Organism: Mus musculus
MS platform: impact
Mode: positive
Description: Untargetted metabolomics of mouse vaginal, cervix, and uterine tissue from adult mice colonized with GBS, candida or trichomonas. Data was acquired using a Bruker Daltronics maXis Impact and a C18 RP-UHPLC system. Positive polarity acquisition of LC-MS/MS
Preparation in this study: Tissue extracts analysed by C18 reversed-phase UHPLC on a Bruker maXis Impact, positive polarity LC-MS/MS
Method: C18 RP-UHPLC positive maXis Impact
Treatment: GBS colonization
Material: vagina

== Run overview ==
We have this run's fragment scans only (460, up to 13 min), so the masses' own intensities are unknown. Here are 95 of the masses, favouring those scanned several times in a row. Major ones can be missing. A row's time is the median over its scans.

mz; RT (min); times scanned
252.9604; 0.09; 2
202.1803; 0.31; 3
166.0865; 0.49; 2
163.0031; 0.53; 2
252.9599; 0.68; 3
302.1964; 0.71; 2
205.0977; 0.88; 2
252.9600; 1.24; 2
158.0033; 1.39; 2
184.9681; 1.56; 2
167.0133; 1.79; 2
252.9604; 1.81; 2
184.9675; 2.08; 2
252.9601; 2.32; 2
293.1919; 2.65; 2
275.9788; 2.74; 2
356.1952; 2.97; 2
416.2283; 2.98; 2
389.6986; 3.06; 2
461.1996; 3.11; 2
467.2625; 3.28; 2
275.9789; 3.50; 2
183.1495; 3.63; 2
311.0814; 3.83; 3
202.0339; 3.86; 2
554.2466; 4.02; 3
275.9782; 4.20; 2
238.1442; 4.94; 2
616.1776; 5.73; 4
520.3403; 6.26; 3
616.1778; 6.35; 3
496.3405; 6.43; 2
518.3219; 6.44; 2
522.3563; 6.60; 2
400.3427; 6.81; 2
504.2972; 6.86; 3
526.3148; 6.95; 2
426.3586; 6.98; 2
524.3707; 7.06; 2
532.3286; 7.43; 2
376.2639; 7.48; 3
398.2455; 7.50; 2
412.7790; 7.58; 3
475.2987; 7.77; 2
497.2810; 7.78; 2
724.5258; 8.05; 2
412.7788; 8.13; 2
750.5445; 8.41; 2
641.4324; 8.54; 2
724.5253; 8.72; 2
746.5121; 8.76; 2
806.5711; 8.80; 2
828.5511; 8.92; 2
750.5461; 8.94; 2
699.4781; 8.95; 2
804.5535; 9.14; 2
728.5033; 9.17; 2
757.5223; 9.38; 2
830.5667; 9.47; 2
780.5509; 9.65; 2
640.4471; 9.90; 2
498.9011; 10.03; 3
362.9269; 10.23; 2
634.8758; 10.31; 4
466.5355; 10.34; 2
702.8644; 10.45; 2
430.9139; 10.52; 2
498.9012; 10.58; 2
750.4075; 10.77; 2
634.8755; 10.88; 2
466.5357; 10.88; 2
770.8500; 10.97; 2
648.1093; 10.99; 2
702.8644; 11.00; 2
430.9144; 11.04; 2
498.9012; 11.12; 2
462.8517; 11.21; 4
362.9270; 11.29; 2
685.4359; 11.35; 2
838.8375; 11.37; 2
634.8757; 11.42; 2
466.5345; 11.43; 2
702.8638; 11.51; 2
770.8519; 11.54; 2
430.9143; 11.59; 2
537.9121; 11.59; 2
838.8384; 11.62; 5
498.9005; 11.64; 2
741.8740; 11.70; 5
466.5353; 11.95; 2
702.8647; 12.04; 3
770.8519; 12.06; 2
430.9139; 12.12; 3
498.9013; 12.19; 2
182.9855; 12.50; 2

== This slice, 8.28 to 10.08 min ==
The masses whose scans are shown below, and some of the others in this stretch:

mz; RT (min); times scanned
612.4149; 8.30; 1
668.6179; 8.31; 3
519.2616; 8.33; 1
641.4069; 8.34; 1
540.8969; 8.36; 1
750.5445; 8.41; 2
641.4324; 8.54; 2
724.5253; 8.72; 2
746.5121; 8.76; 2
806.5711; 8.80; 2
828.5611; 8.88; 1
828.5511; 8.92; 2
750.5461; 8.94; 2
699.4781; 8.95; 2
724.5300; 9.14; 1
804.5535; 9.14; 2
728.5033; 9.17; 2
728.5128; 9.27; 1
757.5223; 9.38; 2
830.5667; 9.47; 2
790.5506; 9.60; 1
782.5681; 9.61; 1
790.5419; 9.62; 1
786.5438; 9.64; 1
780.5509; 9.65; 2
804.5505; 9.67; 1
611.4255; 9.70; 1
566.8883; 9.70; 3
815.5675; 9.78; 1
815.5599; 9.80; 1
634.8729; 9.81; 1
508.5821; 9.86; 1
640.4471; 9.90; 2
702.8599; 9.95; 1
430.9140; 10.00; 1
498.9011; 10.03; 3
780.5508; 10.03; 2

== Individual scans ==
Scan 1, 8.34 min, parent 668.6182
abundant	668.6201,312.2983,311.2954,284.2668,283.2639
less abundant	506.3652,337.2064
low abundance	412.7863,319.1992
Formula candidates: C41H82NO5+ 0.73. If C41H82NO5+: fragments: 311.2954 C20H39O2+, 283.2639 C18H35O2+.

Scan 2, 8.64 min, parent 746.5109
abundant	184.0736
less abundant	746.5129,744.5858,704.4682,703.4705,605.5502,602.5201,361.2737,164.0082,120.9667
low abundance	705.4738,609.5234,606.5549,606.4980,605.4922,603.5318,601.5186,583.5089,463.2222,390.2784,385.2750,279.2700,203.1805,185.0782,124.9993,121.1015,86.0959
Tentative composition C41H74NNaO7P+.
Annotated peaks:
746.5129 C41H74NNaO7P+ precursor
704.4682 C38H68NNaO7P+
703.4705 C39H69NaO7P+
463.2222 C23H37NaO6P+
279.2700 C19H35O+
164.0082 C2H8NNaO4P+

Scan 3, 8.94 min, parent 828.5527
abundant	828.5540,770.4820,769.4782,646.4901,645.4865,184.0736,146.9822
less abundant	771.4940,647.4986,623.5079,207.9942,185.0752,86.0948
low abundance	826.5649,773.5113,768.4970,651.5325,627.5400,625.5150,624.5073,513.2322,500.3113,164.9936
Tentative composition C46H80NNaO8P+. Likely class: Glycerophospholipids.
Annotated peaks:
828.5540 C46H80NNaO8P+ precursor
771.4940 C43H73NaO8P+
770.4820 C43H72NaO8P+•
769.4782 C43H71NaO8P+
624.5073 C35H72NNaO4P+
146.9822 C2H5NaO4P+

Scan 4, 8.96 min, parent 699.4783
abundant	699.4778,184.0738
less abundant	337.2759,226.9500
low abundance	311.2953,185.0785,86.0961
Tentatively the lipid PC 30:4 (C38H68NO8P, [M+H]+). The selected precursor is its M+1 isotope peak.

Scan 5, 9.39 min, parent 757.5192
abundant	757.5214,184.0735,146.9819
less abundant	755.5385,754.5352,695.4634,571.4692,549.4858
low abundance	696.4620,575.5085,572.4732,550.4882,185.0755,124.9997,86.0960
Tentatively the lipid PS O-34:5 (C40H70NO9P, [M+NH4]+). A better scan would help confirm this.
Annotated peaks:
757.5214 C40H74N2O9P+ precursor
695.4634 C39H68O8P+
184.0735 C5H15NO4P+

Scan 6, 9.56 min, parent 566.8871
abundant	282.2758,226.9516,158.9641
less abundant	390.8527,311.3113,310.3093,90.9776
Reads as salt cluster ion.

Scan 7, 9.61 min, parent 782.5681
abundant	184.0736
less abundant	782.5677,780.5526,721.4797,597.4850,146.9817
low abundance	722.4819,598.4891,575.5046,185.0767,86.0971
Tentative composition C44H81NO8P+. Likely class: Glycerophospholipids.
Annotated peaks:
782.5677 C44H81NO8P+ precursor
575.5046 C37H67O4+
184.0736 C5H15NO4P+

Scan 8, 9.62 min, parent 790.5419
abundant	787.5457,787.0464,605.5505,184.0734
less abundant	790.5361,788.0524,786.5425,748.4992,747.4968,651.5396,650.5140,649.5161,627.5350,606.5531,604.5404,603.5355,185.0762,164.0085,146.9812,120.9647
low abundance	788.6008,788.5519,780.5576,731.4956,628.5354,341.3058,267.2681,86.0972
Tentative composition C45H77NO8P+. A better scan would help confirm this.

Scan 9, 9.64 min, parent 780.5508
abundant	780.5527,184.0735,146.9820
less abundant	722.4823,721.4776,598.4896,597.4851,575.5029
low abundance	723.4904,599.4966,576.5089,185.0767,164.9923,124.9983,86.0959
Tentative composition C42H80NNaO8P+. Likely class: Glycerophospholipids.
Annotated peaks:
780.5527 C42H80NNaO8P+ precursor
721.4776 C39H71NaO8P+
146.9820 C2H5NaO4P+
86.0959 C5H12N+

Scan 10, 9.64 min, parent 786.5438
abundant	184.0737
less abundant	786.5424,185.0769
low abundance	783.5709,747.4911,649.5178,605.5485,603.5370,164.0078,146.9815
Tentative composition C46H77NO7P+. This ion alone may not settle the call.
Annotated peaks:
786.5424 C46H77NO7P+ precursor
603.5370 C39H71O4+
184.0737 C5H15NO4P+

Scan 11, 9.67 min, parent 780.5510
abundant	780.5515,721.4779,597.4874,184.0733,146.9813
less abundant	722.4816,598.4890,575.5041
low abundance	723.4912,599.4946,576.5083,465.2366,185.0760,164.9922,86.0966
Tentative composition C42H80NNaO8P+. Likely class: Glycerophospholipids.
Annotated peaks:
780.5515 C42H80NNaO8P+ precursor
723.4912 C39H73NaO8P+
721.4779 C39H71NaO8P+
146.9813 C2H5NaO4P+
86.0966 C5H12N+

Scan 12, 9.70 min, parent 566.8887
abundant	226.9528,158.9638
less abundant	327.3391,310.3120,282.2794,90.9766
Reads as salt cluster ion.

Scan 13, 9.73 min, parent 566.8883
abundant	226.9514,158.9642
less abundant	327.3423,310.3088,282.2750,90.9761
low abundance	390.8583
Reads as salt cluster ion.

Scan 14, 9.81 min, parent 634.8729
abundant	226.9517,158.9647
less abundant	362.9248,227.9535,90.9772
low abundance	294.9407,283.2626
Reads as salt cluster ion.

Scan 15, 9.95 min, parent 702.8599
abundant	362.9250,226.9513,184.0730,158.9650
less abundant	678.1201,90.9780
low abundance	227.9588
Reads as salt cluster ion. A better scan would help confirm this.

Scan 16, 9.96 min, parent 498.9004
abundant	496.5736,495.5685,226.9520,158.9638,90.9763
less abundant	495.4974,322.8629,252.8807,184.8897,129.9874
Reads as salt cluster ion.

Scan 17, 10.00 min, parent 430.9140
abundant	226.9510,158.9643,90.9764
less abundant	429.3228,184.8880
Reads as salt cluster ion.

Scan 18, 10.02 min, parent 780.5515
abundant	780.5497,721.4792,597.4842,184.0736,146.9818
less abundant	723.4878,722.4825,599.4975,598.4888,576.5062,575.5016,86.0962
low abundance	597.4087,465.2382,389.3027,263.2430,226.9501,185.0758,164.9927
Tentative composition C42H80NNaO8P+. Likely class: Glycerophospholipids.
Annotated peaks:
780.5497 C42H80NNaO8P+ precursor
721.4792 C39H71NaO8P+
146.9818 C2H5NaO4P+
86.0962 C5H12N+

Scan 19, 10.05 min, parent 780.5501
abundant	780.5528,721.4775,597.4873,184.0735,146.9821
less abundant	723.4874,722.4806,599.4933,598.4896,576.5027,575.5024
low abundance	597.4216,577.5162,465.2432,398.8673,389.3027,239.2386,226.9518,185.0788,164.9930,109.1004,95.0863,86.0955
Tentative composition C42H80NNaO8P+. Likely class: Glycerophospholipids.
Annotated peaks:
780.5528 C42H80NNaO8P+ precursor
721.4775 C39H71NaO8P+
146.9821 C2H5NaO4P+
86.0955 C5H12N+

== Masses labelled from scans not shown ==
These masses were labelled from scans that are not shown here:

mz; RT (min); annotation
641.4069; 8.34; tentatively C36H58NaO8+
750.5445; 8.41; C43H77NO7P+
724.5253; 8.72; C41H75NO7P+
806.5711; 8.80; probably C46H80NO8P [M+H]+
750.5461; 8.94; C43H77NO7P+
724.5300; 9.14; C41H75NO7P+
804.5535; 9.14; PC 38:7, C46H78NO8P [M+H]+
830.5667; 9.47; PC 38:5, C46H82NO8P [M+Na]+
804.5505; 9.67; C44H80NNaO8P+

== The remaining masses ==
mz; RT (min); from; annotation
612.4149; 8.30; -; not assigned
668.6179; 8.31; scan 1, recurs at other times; not assigned (perhaps background, or a peak's tail)
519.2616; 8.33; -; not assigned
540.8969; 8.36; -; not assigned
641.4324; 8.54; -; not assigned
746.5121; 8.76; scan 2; tentatively C41H74NNaO7P+
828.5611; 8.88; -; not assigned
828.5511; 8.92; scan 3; tentatively C46H80NNaO8P+
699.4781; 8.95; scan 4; perhaps an isotope peak of C38H69NO8P+
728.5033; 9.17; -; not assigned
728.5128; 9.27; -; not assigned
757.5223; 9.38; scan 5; tentatively PS O-34:5, C40H70NO9P [M+NH4]+
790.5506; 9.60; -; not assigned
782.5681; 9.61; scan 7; tentatively C44H81NO8P+
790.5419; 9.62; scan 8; tentatively C45H77NO8P+
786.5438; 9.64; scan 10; tentatively C46H77NO7P+
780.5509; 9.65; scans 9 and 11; tentatively C42H80NNaO8P+
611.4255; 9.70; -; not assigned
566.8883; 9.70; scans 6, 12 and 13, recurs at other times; probably a salt cluster ion (perhaps background, or a peak's tail)
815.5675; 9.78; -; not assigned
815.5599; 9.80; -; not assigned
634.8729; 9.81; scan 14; probably a salt cluster ion
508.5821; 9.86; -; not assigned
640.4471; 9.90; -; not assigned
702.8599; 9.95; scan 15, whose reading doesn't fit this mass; not assigned
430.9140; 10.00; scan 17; probably a salt cluster ion
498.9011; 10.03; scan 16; probably a salt cluster ion
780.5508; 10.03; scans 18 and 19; tentatively C42H80NNaO8P+